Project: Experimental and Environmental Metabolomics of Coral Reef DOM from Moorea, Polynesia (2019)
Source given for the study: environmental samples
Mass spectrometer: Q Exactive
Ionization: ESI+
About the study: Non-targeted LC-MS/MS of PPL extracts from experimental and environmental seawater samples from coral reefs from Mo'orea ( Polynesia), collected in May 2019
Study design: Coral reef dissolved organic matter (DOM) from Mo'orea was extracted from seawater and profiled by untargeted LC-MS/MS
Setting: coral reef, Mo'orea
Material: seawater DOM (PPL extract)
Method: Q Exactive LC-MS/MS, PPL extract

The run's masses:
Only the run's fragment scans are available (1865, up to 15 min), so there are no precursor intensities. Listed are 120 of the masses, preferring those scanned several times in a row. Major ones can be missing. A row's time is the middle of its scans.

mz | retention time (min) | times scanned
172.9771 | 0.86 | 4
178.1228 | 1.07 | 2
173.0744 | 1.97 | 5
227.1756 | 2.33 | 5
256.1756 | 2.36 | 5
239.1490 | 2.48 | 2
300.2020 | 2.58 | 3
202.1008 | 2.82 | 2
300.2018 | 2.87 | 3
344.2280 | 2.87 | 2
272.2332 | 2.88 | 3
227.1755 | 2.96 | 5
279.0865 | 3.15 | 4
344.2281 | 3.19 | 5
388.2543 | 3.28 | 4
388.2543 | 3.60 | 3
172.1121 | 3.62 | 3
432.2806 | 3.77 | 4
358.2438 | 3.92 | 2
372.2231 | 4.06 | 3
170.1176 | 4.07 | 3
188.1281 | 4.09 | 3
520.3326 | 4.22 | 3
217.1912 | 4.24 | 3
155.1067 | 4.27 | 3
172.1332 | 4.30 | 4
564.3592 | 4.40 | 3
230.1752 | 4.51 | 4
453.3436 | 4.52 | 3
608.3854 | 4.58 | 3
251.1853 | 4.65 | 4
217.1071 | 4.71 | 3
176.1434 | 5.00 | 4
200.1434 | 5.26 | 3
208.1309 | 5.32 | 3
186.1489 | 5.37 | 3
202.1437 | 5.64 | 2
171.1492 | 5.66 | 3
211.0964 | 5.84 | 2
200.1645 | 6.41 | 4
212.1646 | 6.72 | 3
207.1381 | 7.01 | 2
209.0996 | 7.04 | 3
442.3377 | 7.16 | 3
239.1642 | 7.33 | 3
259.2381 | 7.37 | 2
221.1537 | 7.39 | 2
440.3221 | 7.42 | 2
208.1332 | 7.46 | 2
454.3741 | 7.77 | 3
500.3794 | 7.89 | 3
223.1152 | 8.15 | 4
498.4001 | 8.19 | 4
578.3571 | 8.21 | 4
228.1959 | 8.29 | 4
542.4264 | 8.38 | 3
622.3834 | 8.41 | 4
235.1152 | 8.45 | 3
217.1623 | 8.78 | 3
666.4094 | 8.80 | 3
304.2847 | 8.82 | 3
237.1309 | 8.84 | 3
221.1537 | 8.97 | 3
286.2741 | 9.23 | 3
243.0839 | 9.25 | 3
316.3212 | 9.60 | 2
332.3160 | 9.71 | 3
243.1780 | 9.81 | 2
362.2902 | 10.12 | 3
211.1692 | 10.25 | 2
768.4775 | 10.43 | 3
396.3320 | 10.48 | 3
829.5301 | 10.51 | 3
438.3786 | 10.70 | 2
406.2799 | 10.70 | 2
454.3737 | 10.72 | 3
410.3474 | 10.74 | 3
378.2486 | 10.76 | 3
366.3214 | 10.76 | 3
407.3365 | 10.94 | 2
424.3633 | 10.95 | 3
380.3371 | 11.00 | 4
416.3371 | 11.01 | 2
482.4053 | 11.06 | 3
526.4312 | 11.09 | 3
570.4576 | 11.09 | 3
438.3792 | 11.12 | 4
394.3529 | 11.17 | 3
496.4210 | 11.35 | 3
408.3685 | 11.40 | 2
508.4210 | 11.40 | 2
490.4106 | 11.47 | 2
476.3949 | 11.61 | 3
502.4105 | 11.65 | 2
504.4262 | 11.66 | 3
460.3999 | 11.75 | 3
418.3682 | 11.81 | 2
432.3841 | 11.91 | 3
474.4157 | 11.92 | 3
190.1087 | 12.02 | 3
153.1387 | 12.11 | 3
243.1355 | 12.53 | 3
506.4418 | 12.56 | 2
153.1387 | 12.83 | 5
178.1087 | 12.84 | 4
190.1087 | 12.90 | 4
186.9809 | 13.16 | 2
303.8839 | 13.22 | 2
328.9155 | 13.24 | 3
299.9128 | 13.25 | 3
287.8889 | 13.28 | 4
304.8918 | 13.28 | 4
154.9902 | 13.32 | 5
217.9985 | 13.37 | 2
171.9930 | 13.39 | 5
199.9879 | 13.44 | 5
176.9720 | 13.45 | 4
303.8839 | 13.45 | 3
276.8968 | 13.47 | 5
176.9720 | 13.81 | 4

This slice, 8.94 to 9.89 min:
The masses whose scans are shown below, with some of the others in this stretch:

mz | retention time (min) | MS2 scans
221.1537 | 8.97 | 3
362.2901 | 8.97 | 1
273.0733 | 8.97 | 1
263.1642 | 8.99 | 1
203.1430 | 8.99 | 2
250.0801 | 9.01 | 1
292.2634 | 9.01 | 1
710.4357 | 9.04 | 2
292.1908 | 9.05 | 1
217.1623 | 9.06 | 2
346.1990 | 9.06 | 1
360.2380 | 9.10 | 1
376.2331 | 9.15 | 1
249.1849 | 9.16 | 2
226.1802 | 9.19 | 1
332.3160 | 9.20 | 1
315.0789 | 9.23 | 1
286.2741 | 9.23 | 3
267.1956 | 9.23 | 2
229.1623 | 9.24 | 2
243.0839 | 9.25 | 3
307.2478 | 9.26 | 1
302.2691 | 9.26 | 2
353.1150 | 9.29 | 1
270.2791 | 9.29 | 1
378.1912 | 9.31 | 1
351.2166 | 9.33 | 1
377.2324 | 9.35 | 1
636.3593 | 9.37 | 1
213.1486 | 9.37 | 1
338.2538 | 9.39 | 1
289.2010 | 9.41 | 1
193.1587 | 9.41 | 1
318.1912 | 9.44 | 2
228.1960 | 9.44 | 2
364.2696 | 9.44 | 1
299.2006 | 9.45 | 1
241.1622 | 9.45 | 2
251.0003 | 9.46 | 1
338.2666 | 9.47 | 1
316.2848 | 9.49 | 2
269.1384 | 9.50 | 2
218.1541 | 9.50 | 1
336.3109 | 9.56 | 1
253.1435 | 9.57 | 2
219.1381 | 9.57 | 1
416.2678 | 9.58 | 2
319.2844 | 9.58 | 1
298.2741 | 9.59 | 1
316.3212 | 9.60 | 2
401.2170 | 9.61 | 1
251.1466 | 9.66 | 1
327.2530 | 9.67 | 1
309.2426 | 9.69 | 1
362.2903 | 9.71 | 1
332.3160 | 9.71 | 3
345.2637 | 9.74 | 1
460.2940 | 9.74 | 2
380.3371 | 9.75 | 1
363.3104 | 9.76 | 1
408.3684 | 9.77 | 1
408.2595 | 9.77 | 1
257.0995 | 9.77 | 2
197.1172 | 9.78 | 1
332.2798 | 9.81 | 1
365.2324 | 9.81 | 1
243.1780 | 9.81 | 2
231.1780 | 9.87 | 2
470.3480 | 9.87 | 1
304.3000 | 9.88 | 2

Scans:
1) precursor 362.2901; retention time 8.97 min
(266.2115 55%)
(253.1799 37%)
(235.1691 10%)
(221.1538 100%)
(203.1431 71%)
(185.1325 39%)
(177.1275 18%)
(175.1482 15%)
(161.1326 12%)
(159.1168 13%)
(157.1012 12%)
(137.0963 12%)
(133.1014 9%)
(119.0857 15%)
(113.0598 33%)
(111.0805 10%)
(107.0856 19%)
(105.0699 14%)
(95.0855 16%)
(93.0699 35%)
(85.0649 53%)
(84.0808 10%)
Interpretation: Best ion formula, uncertain: C19H40NO5+. Another ion of the same compound would help confirm this.
Peak formulas, by exact mass:
m/z 266.2115 C16H28NO2+
m/z 185.1325 C14H17+
m/z 177.1275 C12H17O+
m/z 175.1482 C13H19+
m/z 161.1326 C12H17+
m/z 159.1168 C12H15+
m/z 157.1012 C12H13+
m/z 137.0963 C9H13O+
m/z 133.1014 C10H13+
m/z 119.0857 C9H11+
m/z 113.0598 C6H9O2+
m/z 111.0805 C7H11O+
m/z 107.0856 C8H11+
m/z 105.0699 C8H9+
m/z 95.0855 C7H11+
m/z 93.0699 C7H9+
m/z 85.0649 C5H9O+
m/z 84.0808 C5H10N+

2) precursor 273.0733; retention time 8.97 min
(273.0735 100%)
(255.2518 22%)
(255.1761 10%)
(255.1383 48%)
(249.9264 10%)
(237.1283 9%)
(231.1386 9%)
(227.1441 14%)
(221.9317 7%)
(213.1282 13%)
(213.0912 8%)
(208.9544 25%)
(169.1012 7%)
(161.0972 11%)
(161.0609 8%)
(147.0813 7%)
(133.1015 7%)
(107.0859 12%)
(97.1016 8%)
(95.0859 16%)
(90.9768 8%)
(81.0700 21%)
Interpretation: Ion formula C13H14NaO5+; adduct and structure open. Another ion of the same compound would help confirm this.

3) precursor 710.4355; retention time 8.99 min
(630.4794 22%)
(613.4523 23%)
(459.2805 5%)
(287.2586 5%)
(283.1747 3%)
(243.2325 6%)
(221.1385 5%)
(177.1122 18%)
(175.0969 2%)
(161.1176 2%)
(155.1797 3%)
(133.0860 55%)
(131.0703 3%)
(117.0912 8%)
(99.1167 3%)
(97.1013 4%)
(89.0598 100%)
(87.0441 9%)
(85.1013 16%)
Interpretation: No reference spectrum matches. Formula: undetermined. Neutral losses: SO3 to 630.4794. Small ions: 133.0860 C6H13O3+, 117.0912 C6H13O2+, 89.0598 C4H9O2+, 87.0441 C4H7O2+, 85.1013 C6H13+.

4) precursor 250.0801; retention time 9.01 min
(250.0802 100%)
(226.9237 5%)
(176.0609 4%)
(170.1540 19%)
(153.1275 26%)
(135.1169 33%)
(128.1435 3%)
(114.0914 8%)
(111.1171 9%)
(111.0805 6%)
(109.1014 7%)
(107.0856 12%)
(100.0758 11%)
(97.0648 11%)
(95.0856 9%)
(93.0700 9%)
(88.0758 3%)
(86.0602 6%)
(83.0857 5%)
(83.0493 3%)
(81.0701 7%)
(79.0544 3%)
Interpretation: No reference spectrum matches. Formula: undetermined. Small ions: 114.0914 C6H12NO+, 100.0758 C5H10NO+, 97.0648 C6H9O+, 88.0758 C4H10NO+, 86.0602 C4H8NO+, 83.0493 C5H7O+.

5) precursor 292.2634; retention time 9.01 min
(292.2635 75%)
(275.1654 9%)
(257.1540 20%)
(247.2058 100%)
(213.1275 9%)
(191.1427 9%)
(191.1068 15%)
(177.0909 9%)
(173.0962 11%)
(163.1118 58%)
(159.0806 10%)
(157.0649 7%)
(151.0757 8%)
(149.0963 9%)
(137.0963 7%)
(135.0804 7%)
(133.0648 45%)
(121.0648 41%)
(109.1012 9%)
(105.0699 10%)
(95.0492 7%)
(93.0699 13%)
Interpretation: Best ion formula, uncertain: C19H34NO+.
Peak formulas, by exact mass:
m/z 292.2635 C19H34NO+ precursor
m/z 247.2058 C17H27O+ loss of C2H7N
m/z 191.1427 C13H19O+
m/z 163.1118 C11H15O+
m/z 149.0963 C10H13O+
m/z 137.0963 C9H13O+
m/z 135.0804 C9H11O+
m/z 133.0648 C9H9O+
m/z 121.0648 C8H9O+
m/z 109.1012 C8H13+
m/z 105.0699 C8H9+
m/z 95.0492 C6H7O+
m/z 93.0699 C7H9+

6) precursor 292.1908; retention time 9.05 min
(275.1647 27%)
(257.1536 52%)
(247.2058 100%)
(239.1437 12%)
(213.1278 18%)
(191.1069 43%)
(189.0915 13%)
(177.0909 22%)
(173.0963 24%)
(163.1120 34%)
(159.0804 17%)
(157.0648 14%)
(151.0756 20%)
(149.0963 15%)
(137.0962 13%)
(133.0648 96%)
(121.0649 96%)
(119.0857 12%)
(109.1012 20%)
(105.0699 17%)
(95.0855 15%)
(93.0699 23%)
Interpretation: Ion formula C17H26NO3+; adduct and structure open.
Peak formulas, by exact mass:
m/z 275.1647 C17H23O3+ loss of NH3
m/z 257.1536 C17H21O2+ loss of H2O + NH3
m/z 239.1437 C17H19O+ loss of 2 H2O + NH3
m/z 213.1278 C15H17O+
m/z 191.1069 C12H15O2+
m/z 189.0915 C12H13O2+
m/z 177.0909 C11H13O2+
m/z 173.0963 C12H13O+
m/z 163.1120 C11H15O+
m/z 159.0804 C11H11O+
m/z 157.0648 C11H9O+
m/z 151.0756 C9H11O2+
m/z 149.0963 C10H13O+
m/z 137.0962 C9H13O+
m/z 133.0648 C9H9O+
m/z 121.0649 C8H9O+
m/z 119.0857 C9H11+
m/z 109.1012 C8H13+
m/z 105.0699 C8H9+
m/z 95.0855 C7H11+
m/z 93.0699 C7H9+

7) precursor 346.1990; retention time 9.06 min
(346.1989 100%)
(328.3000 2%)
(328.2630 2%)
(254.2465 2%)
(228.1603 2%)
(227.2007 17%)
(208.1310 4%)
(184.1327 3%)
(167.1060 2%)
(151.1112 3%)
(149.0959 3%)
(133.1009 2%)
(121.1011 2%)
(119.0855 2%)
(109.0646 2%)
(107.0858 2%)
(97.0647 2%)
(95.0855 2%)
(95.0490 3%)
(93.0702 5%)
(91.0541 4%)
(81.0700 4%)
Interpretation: Best ion formula, uncertain: C18H29NNaO4+. Another ion of the same compound would help confirm this.
Peak formulas, by exact mass:
m/z 346.1989 C18H29NNaO4+ precursor
m/z 228.1603 C12H22NO3+
m/z 227.2007 C14H27O2+
m/z 208.1310 C10H19NNaO2+
m/z 184.1327 C10H18NO2+
m/z 167.1060 C10H15O2+
m/z 151.1112 C10H15O+
m/z 149.0959 C10H13O+
m/z 133.1009 C10H13+
m/z 121.1011 C9H13+
m/z 119.0855 C9H11+
m/z 109.0646 C7H9O+
m/z 107.0858 C8H11+
m/z 97.0647 C6H9O+
m/z 95.0855 C7H11+
m/z 95.0490 C6H7O+
m/z 93.0702 C7H9+
m/z 91.0541 C7H7+
m/z 81.0700 C6H9+

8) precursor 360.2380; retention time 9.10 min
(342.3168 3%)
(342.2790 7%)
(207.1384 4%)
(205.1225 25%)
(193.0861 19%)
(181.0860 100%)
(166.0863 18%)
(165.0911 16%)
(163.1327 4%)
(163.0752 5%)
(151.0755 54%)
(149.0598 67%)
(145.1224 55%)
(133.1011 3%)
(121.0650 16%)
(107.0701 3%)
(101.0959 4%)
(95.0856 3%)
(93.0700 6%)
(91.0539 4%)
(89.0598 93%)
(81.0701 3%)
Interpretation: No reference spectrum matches. Tentative formulas, best first: C18H34NO6+ 0.79. Assuming C18H34NO6+: assigned product ions: 193.0861 C11H13O3+, 181.0860 C10H13O3+, 166.0863 C9H12NO2+, 165.0911 C10H13O2+, 163.0752 C10H11O2+, 151.0755 C9H11O2+, 149.0598 C9H9O2+, 145.1224 C8H17O2+, 121.0650 C8H9O+, 101.0959 C6H13O+, 93.0700 C7H9+, 89.0598 C4H9O2+.

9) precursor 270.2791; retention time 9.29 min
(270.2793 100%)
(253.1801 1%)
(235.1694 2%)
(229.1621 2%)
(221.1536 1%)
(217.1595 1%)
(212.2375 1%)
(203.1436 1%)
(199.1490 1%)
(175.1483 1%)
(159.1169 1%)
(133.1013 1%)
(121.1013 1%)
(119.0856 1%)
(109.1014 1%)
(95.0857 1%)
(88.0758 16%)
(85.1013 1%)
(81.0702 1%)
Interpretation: Likely formula C17H35NO ([M+H]+, ion C17H36NO+).
Peak formulas, by exact mass:
m/z 270.2793 C17H36NO+ precursor
m/z 121.1013 C9H13+
m/z 109.1014 C8H13+
m/z 95.0857 C7H11+
m/z 88.0758 C4H10NO+
m/z 85.1013 C6H13+
m/z 81.0702 C6H9+

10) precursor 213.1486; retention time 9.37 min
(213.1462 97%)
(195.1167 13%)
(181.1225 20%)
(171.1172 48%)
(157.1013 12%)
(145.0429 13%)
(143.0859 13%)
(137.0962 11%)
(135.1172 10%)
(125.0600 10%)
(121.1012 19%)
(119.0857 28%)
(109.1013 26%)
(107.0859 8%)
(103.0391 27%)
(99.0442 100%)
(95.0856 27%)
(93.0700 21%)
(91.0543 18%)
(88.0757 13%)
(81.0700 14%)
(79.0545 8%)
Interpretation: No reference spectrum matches. Formula: undetermined. Neutral losses: CH4O to 181.1225. Small ions: 137.0962 C9H13O+, 135.1172 C10H15+, 125.0600 C7H9O2+, 121.1012 C9H13+, 109.1013 C8H13+, 107.0859 C8H11+, 103.0391 C4H7O3+, 99.0442 C5H7O2+, 95.0856 C7H11+, 93.0700 C7H9+, 81.0700 C6H9+, 79.0545 C6H7+.

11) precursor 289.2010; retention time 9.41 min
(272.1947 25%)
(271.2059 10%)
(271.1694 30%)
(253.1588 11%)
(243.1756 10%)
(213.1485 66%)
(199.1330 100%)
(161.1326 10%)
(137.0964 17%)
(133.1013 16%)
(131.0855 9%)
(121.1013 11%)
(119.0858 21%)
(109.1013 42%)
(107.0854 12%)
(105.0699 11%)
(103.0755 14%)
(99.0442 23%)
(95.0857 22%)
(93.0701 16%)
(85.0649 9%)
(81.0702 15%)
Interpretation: Likely formula C15H28O5 ([M+H]+, ion C15H29O5+).
Peak formulas, by exact mass:
m/z 213.1485 C12H21O3+ loss of C3H8O2
m/z 199.1330 C11H19O3+ loss of C4H10O2
m/z 161.1326 C12H17+
m/z 137.0964 C9H13O+
m/z 133.1013 C10H13+
m/z 131.0855 C10H11+
m/z 121.1013 C9H13+
m/z 119.0858 C9H11+
m/z 109.1013 C8H13+
m/z 107.0854 C8H11+
m/z 105.0699 C8H9+
m/z 103.0755 C5H11O2+
m/z 99.0442 C5H7O2+
m/z 95.0857 C7H11+
m/z 93.0701 C7H9+
m/z 85.0649 C5H9O+
m/z 81.0702 C6H9+

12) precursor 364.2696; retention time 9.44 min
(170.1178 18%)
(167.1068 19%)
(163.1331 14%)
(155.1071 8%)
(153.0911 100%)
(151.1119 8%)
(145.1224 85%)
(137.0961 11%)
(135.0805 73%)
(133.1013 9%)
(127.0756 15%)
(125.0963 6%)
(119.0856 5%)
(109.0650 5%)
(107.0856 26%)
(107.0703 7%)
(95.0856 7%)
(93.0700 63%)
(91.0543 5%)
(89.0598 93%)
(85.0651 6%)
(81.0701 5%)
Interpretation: Best ion formula, uncertain: C18H38NO6+.
Peak formulas, by exact mass:
m/z 170.1178 C9H16NO2+
m/z 167.1068 C10H15O2+
m/z 163.1331 C8H19O3+
m/z 155.1071 C9H15O2+
m/z 153.0911 C9H13O2+
m/z 151.1119 C10H15O+
m/z 145.1224 C8H17O2+
m/z 137.0961 C9H13O+
m/z 135.0805 C9H11O+
m/z 133.1013 C10H13+
m/z 127.0756 C7H11O2+
m/z 125.0963 C8H13O+
m/z 119.0856 C9H11+
m/z 109.0650 C7H9O+
m/z 107.0856 C8H11+
m/z 107.0703 C4H11O3+
m/z 95.0856 C7H11+
m/z 93.0700 C7H9+
m/z 91.0543 C7H7+
m/z 89.0598 C4H9O2+
m/z 85.0651 C5H9O+
m/z 81.0701 C6H9+

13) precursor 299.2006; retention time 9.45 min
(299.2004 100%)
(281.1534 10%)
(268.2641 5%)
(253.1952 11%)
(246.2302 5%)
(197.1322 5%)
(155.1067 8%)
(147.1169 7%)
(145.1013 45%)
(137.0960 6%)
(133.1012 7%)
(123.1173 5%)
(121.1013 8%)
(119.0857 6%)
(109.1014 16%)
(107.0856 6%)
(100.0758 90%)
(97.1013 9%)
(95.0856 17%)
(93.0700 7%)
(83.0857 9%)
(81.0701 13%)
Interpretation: Ion formula C20H27O2+; adduct and structure open.
Peak formulas, by exact mass:
m/z 299.2004 C20H27O2+ precursor
m/z 253.1952 C19H25+ loss of CH2O2
m/z 197.1322 C15H17+
m/z 155.1067 C9H15O2+
m/z 147.1169 C11H15+
m/z 145.1013 C11H13+
m/z 137.0960 C9H13O+
m/z 133.1012 C10H13+
m/z 123.1173 C9H15+
m/z 121.1013 C9H13+
m/z 119.0857 C9H11+
m/z 109.1014 C8H13+
m/z 107.0856 C8H11+
m/z 97.1013 C7H13+
m/z 95.0856 C7H11+
m/z 93.0700 C7H9+
m/z 83.0857 C6H11+
m/z 81.0701 C6H9+
Chance of each structure:
CC(C)(O)c1ccc2c(c1)CCC1C(C)(C(=O)O)CCCC21C as [M+H-H2O]+ 0.27
C=CCc1ccc2c(c1)CCC1C(C)(C(=O)O)CCCC21C as [M+H]+ 0.08
CC(C)c1ccc2c(c1)C(O)CC1C(C)(C(=O)O)CCCC21C as [M+H-H2O]+ 0.04
none of these 0.61

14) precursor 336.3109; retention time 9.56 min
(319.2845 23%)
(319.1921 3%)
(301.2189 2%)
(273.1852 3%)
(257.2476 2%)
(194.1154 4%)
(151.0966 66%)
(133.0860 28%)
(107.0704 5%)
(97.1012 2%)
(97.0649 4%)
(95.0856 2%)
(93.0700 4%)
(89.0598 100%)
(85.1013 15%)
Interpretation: Likely Triethylene Glycol Monododecyl Ether, CCCCCCCCCCCCOCCOCCOCCO or a close isomer (C18H38O4, [M+NH4]+). Likely class: Organooxygen compounds.
Peak formulas, by exact mass:
m/z 319.2845 C18H39O4+ loss of NH3
m/z 151.0966 C6H15O4+
m/z 107.0704 C4H11O3+
m/z 85.1013 C6H13+

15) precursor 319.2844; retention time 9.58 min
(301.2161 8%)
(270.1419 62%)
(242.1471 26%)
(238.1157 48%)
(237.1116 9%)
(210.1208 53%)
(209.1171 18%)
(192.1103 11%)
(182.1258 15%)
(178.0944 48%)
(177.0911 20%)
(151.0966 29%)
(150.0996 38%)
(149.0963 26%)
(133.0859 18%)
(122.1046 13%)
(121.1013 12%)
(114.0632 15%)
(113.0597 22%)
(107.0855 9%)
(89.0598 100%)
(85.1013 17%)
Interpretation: Elutes with scan 14, and together they fit one molecule, C18H38O4, as [M+NH4]+ there and [M+H]+ here. That would make the ion C18H39O4+.

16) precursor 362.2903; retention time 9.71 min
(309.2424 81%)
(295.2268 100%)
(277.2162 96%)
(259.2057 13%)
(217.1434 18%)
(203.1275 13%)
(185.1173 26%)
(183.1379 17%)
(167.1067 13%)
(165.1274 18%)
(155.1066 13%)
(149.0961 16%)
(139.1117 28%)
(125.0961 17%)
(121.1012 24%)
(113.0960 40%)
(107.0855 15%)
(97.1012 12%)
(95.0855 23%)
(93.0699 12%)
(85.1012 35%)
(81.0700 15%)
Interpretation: A weak lead: FA 18:1;O3 methyl ester, C19H36O5, [M+NH4]+.
Peak formulas, by exact mass:
m/z 309.2424 C19H33O3+ loss of 2 H2O + NH3
m/z 295.2268 C18H31O3+
m/z 277.2162 C18H29O2+
m/z 259.2057 C18H27O+
m/z 217.1434 C11H21O4+
m/z 203.1275 C10H19O4+
m/z 185.1173 C10H17O3+
m/z 183.1379 C11H19O2+
m/z 167.1067 C10H15O2+
m/z 165.1274 C11H17O+
m/z 155.1066 C9H15O2+
m/z 149.0961 C10H13O+
m/z 139.1117 C9H15O+
m/z 125.0961 C8H13O+
m/z 121.1012 C9H13+
m/z 113.0960 C7H13O+
m/z 107.0855 C8H11+
m/z 97.1012 C7H13+
m/z 95.0855 C7H11+
m/z 93.0699 C7H9+
m/z 85.1012 C6H13+
m/z 81.0700 C6H9+

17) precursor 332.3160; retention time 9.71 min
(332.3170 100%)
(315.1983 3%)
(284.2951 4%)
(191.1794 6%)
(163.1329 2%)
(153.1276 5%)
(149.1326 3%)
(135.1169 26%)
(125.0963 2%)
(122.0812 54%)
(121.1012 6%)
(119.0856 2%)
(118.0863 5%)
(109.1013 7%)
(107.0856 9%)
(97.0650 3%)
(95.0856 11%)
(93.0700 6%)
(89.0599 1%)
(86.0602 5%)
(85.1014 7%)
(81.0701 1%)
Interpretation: Best ion formula, uncertain: C19H42NO3+. This scan alone may not settle the call.
Peak formulas, by exact mass:
m/z 332.3170 C19H42NO3+ precursor
m/z 284.2951 C18H38NO+ loss of CH4O2
m/z 153.1276 C10H17O+
m/z 149.1326 C11H17+
m/z 135.1169 C10H15+
m/z 122.0812 C4H12NO3+
m/z 121.1012 C9H13+
m/z 118.0863 C5H12NO2+
m/z 109.1013 C8H13+
m/z 107.0856 C8H11+
m/z 97.0650 C6H9O+
m/z 95.0856 C7H11+
m/z 93.0700 C7H9+
m/z 86.0602 C4H8NO+
m/z 85.1014 C6H13+

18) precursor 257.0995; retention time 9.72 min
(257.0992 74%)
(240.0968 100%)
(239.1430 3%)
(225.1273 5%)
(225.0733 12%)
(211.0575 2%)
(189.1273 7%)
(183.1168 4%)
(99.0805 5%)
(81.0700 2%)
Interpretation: Likely formula C16H16OS ([M+H]+, ion C16H17OS+).
Peak formulas, by exact mass:
m/z 257.0992 C16H17OS+ precursor
m/z 240.0968 C16H16S+•
m/z 225.1273 C16H17O+ loss of S
m/z 225.0733 C15H13S+ loss of CH4O
m/z 183.1168 C14H15+ loss of C2H2OS
m/z 99.0805 C6H11O+
Chance of each structure for C16H16OS [M+H]+:
3-ethyl-8-methyl-6H-benzo[c]thiochromene 5-oxide, CCc1ccc2c(c1)S(=O)Cc1cc(C)ccc1-2 0.04
2,9,9-trimethylthioxanthene 10-oxide, Cc1ccc2c(c1)C(C)(C)c1ccccc1S2=O 0.03
CCc1ccc2c(c1)S(=O)c1cc(CC)ccc1-2 (in silico) 0.03
none of these 0.90

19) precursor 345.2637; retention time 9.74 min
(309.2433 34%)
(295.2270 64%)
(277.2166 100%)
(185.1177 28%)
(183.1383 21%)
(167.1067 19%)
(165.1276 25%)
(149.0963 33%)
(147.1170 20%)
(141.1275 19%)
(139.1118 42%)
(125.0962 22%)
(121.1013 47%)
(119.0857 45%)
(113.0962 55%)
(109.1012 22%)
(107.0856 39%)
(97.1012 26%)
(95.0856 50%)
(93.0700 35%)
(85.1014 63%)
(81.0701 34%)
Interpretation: Appears at about the same time as scan 16, and together they fit one molecule, C19H36O5, as [M+NH4]+ there and [M+H]+ here. A weak lead: FA 18:1;O3 methyl ester, C19H36O5, [M+H]+.
Peak formulas, by exact mass:
m/z 309.2433 C19H33O3+ loss of 2 H2O
m/z 295.2270 C18H31O3+
m/z 277.2166 C18H29O2+
m/z 185.1177 C10H17O3+
m/z 183.1383 C11H19O2+
m/z 167.1067 C10H15O2+
m/z 165.1276 C11H17O+
m/z 149.0963 C10H13O+
m/z 147.1170 C11H15+
m/z 141.1275 C9H17O+
m/z 139.1118 C9H15O+
m/z 125.0962 C8H13O+
m/z 121.1013 C9H13+
m/z 119.0857 C9H11+
m/z 113.0962 C7H13O+
m/z 109.1012 C8H13+
m/z 107.0856 C8H11+
m/z 97.1012 C7H13+
m/z 95.0856 C7H11+
m/z 93.0700 C7H9+
m/z 85.1014 C6H13+
m/z 81.0701 C6H9+

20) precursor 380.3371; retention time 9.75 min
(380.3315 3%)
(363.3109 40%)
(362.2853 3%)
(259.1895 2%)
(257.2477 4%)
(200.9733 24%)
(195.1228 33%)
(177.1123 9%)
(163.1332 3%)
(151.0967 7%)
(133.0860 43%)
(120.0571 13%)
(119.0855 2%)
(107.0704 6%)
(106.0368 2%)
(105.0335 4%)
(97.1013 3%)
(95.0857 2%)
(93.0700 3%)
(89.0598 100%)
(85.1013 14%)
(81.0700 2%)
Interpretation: Likely 3,6,9,12-Tetraoxatetracosan-1-ol, CCCCCCCCCCCCOCCOCCOCCOCCO or a close isomer (C20H42O5, [M+NH4]+). Likely class: Organooxygen compounds.
Peak formulas, by exact mass:
m/z 363.3109 C20H43O5+ loss of NH3
m/z 195.1228 C8H19O5+
m/z 151.0967 C6H15O4+
m/z 107.0704 C4H11O3+
m/z 85.1013 C6H13+

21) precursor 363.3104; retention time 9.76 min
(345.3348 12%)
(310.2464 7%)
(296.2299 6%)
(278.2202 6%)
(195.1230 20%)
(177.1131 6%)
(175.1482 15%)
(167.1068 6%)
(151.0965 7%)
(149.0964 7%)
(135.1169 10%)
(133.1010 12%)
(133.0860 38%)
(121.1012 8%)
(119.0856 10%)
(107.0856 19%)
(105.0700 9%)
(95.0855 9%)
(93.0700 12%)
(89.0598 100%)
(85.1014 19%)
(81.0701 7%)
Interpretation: Appears at about the same time as scan 20, and the two masses fit one molecule, C20H42O5, as [M+NH4]+ there and [M+H]+ here. [M+H]+ of C20H42O5; a weak lead is 3,6,9,12-Tetraoxatetracosan-1-ol, CCCCCCCCCCCCOCCOCCOCCOCCO or something close to it.
Peak formulas, by exact mass:
m/z 195.1230 C8H19O5+
m/z 175.1482 C13H19+
m/z 167.1068 C10H15O2+
m/z 151.0965 C6H15O4+
m/z 149.0964 C10H13O+
m/z 135.1169 C10H15+
m/z 133.1010 C10H13+
m/z 121.1012 C9H13+
m/z 119.0856 C9H11+
m/z 107.0856 C8H11+
m/z 105.0700 C8H9+
m/z 95.0855 C7H11+
m/z 93.0700 C7H9+
m/z 85.1014 C6H13+
m/z 81.0701 C6H9+
Chance of each structure for C20H42O5 [M+H]+:
3,6,9,12-Tetraoxatetracosan-1-ol, CCCCCCCCCCCCOCCOCCOCCOCCO 0.29
2-[2-[2-[2-(3-methylundecoxy)ethoxy]ethoxy]ethoxy]ethanol, CCCCCCCCC(C)CCOCCOCCOCCOCCO 0.03
none of these 0.68

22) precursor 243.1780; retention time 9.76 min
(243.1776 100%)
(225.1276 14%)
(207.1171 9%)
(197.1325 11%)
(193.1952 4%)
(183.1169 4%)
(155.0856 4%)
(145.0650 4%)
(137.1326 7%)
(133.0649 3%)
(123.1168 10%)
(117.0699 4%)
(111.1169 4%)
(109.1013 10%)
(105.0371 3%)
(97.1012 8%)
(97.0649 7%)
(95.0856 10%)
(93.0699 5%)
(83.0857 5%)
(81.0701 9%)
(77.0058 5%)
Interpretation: Likely formula C14H26OS ([M+H]+, ion C14H27OS+).
Peak formulas, by exact mass:
m/z 243.1776 C14H27OS+ precursor
m/z 193.1952 C14H25+ loss of H2OS
m/z 137.1326 C10H17+
m/z 123.1168 C9H15+
m/z 111.1169 C8H15+
m/z 109.1013 C8H13+
m/z 105.0371 C4H9OS+
m/z 97.1012 C7H13+
m/z 97.0649 C6H9O+
m/z 95.0856 C7H11+
m/z 93.0699 C7H9+
m/z 83.0857 C6H11+
m/z 81.0701 C6H9+
m/z 77.0058 C2H5OS+

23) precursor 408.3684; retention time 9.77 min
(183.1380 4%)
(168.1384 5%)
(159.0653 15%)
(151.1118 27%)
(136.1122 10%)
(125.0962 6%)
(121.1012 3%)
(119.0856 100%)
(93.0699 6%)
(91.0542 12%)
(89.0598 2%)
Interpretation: [M+NH4]+ of C22H46O5; a weak lead is 2-[2-[2-(2-tetradecoxyethoxy)ethoxy]ethoxy]ethanol, CCCCCCCCCCCCCCOCCOCCOCCOCCO or something close to it. Likely class: Organooxygen compounds. This scan alone may not settle the call.
Peak formulas, by exact mass:
m/z 183.1380 C11H19O2+
m/z 168.1384 C10H18NO+
m/z 151.1118 C10H15O+
m/z 125.0962 C8H13O+
m/z 119.0856 C9H11+
m/z 93.0699 C7H9+
m/z 91.0542 C7H7+

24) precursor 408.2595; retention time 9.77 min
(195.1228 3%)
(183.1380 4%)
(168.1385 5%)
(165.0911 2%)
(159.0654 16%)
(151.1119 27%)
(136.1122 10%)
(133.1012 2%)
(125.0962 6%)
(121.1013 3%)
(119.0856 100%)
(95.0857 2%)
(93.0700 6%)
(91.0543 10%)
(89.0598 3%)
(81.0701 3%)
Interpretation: Likely formula C19H34O8 ([M+NH4]+, ion C19H38NO8+). This scan alone may not settle the call.
Peak formulas, by exact mass:
m/z 168.1385 C10H18NO+
m/z 159.0654 C7H11O4+
m/z 151.1119 C10H15O+
m/z 125.0962 C8H13O+
m/z 119.0856 C9H11+
m/z 93.0700 C7H9+
m/z 91.0543 C7H7+

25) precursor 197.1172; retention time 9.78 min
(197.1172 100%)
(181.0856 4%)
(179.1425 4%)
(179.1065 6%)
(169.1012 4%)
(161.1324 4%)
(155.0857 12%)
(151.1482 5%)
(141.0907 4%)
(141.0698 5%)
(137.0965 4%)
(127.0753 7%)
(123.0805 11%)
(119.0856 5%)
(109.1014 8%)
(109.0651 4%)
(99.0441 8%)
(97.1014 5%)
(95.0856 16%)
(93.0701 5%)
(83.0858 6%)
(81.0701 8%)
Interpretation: Best ion formula, uncertain: C11H17O3+. The call may need more than this one scan.
Peak formulas, by exact mass:
m/z 197.1172 C11H17O3+ precursor
m/z 181.0856 C10H13O3+ loss of CH4
m/z 179.1065 C11H15O2+ loss of H2O
m/z 141.0907 C8H13O2+ loss of C3H4O
m/z 137.0965 C9H13O+ loss of C2H4O2
m/z 127.0753 C7H11O2+ loss of C4H6O
m/z 123.0805 C8H11O+ loss of C3H6O2
m/z 119.0856 C9H11+ loss of C2H6O3
m/z 109.1014 C8H13+ loss of C3H4O3
m/z 109.0651 C7H9O+ loss of C4H8O2
m/z 99.0441 C5H7O2+ loss of C6H10O
m/z 97.1014 C7H13+
m/z 95.0856 C7H11+
m/z 93.0701 C7H9+
m/z 83.0858 C6H11+
m/z 81.0701 C6H9+

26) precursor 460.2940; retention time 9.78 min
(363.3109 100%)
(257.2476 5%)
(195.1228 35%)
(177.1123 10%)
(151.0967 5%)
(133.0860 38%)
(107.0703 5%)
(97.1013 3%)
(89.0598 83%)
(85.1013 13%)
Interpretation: Likely CCCCCCCCCCCCOCCOCCOCCOCCOS(=O)(=O)O or a close isomer (C20H42O8S, [M+NH4]+).
Peak formulas, by exact mass:
m/z 363.3109 C20H43O5+ loss of H3NO3S
m/z 257.2476 C16H33O2+
m/z 195.1228 C8H19O5+
m/z 177.1123 C8H17O4+
m/z 151.0967 C6H15O4+
m/z 133.0860 C6H13O3+
m/z 107.0703 C4H11O3+
m/z 89.0598 C4H9O2+
m/z 85.1013 C6H13+

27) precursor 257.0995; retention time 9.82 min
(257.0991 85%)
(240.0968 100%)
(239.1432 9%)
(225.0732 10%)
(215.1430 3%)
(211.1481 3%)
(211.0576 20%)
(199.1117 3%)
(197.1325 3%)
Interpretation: Likely formula C16H16OS ([M+H]+, ion C16H17OS+).
Peak formulas, by exact mass:
m/z 257.0991 C16H17OS+ precursor
m/z 240.0968 C16H16S+•
m/z 225.0732 C15H13S+ loss of CH4O
m/z 211.0576 C14H11S+ loss of C2H6O
Chance of each structure for C16H16OS [M+H]+:
3-ethyl-8-methyl-6H-benzo[c]thiochromene 5-oxide, CCc1ccc2c(c1)S(=O)Cc1cc(C)ccc1-2 0.04
2,9,9-trimethylthioxanthene 10-oxide, Cc1ccc2c(c1)C(C)(C)c1ccccc1S2=O 0.03
CCc1ccc2c(c1)S(=O)c1cc(CC)ccc1-2 (in silico) 0.03
none of these 0.90

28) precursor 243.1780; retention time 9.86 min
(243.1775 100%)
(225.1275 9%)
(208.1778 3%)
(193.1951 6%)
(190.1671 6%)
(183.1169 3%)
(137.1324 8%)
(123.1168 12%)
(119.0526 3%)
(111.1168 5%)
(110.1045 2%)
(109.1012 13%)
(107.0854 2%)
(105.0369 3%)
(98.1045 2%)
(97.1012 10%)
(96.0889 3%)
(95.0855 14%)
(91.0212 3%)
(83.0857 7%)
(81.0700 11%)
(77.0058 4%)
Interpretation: Likely formula C14H26OS ([M+H]+, ion C14H27OS+).
Peak formulas, by exact mass:
m/z 243.1775 C14H27OS+ precursor
m/z 193.1951 C14H25+ loss of H2OS
m/z 137.1324 C10H17+
m/z 123.1168 C9H15+
m/z 119.0526 C5H11OS+
m/z 111.1168 C8H15+
m/z 109.1012 C8H13+
m/z 107.0854 C8H11+
m/z 105.0369 C4H9OS+
m/z 97.1012 C7H13+
m/z 95.0855 C7H11+
m/z 91.0212 C3H7OS+
m/z 83.0857 C6H11+
m/z 81.0700 C6H9+
m/z 77.0058 C2H5OS+

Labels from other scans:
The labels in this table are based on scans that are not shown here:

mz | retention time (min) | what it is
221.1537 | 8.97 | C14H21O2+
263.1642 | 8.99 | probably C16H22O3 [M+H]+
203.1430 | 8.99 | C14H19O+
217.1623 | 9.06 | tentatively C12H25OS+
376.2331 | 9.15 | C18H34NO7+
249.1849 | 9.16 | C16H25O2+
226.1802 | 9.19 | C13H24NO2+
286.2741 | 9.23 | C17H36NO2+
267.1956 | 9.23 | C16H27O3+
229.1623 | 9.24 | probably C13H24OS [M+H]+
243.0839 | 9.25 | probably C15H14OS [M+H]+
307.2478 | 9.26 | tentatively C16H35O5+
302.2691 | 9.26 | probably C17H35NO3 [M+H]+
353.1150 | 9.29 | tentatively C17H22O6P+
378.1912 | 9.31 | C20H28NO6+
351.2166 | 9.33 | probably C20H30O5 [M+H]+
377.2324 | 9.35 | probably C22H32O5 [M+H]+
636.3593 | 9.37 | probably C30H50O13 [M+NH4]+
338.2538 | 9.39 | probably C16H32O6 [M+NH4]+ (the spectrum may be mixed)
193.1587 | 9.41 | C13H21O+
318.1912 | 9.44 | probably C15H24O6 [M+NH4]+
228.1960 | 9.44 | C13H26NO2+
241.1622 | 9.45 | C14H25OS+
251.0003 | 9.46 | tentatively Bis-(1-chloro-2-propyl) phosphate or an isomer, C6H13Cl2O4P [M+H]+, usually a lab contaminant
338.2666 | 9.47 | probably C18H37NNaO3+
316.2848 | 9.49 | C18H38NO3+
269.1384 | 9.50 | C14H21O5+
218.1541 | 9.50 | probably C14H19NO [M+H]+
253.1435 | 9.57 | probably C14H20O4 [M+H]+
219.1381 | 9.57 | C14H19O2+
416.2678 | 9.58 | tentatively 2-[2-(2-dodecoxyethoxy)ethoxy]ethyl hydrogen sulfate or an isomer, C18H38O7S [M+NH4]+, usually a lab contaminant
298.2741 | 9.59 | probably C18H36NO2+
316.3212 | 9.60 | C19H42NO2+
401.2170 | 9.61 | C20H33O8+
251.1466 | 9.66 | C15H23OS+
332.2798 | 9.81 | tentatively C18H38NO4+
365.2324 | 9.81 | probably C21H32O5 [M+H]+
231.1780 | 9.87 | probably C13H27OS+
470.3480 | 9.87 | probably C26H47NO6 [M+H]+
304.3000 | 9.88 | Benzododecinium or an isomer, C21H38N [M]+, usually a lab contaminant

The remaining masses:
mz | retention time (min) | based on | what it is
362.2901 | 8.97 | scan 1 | tentatively C19H40NO5+
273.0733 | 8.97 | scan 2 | probably C13H14NaO5+
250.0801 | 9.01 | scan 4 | unknown
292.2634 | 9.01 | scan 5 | tentatively C19H34NO+
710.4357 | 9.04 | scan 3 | unknown
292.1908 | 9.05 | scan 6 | C17H26NO3+
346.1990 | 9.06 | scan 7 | tentatively C18H29NNaO4+
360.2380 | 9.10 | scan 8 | unknown
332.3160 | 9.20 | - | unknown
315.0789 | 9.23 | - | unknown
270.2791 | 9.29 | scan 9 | probably C17H35NO [M+H]+
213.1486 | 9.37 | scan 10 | unknown
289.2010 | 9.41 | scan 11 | probably C15H28O5 [M+H]+
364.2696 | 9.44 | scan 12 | tentatively C18H38NO6+
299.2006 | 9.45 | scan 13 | C20H27O2+
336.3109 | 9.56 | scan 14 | likely Triethylene Glycol Monododecyl Ether or an isomer, C18H38O4 [M+NH4]+, usually a lab contaminant
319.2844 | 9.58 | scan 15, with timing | probably [M+H]+ of the molecule that gives 336.3109 (likely Triethylene Glycol Monododecyl Ether or an isomer), usually a lab contaminant
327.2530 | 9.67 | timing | probably [M+H-H2O]+ of the molecule that gives 345.2637 (tentatively FA 18:1;O3 methyl ester)
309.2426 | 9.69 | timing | probably [M+H-2H2O]+ of the molecule that gives 345.2637 (tentatively FA 18:1;O3 methyl ester)
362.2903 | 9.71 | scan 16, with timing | probably [M+NH4]+ of the molecule that gives 345.2637 (tentatively FA 18:1;O3 methyl ester)
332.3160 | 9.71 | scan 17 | tentatively C19H42NO3+
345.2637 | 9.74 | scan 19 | tentatively FA 18:1;O3 methyl ester, C19H36O5 [M+H]+
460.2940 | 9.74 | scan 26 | likely CCCCCCCCCCCCOCCOCCOCCOCCOS(=O)(=O)O or an isomer, C20H42O8S [M+NH4]+, usually a lab contaminant
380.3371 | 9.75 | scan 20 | likely 3,6,9,12-Tetraoxatetracosan-1-ol or an isomer, C20H42O5 [M+NH4]+, usually a lab contaminant
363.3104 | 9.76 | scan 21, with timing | probably [M+H]+ of the molecule that gives 380.3371 (likely 3,6,9,12-Tetraoxatetracosan-1-ol or an isomer), usually a lab contaminant
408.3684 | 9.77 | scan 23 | tentatively 2-[2-[2-(2-tetradecoxyethoxy)ethoxy]ethoxy]ethanol or an isomer, C22H46O5 [M+NH4]+, usually a lab contaminant
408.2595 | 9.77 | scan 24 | probably C19H34O8 [M+NH4]+
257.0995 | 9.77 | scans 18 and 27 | probably C16H16OS [M+H]+
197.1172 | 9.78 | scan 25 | tentatively C11H17O3+
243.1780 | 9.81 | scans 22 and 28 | probably C14H26OS [M+H]+

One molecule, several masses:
- At 9.56 min, 2 masses probably come from one molecule, likely Triethylene Glycol Monododecyl Ether or an isomer (C18H38O4), usually a lab contaminant: 336.3109 [M+NH4]+ and 319.2844 [M+H]+.
- At 9.74 min, 4 masses probably come from one molecule, tentatively FA 18:1;O3 methyl ester (C19H36O5): 345.2637 [M+H]+, 362.2903 [M+NH4]+, 327.2530 [M+H-H2O]+ and 309.2426 [M+H-2H2O]+.
- At 9.75 min, 2 masses probably come from one molecule, likely 3,6,9,12-Tetraoxatetracosan-1-ol or an isomer (C20H42O5), usually a lab contaminant: 380.3371 [M+NH4]+ and 363.3104 [M+H]+.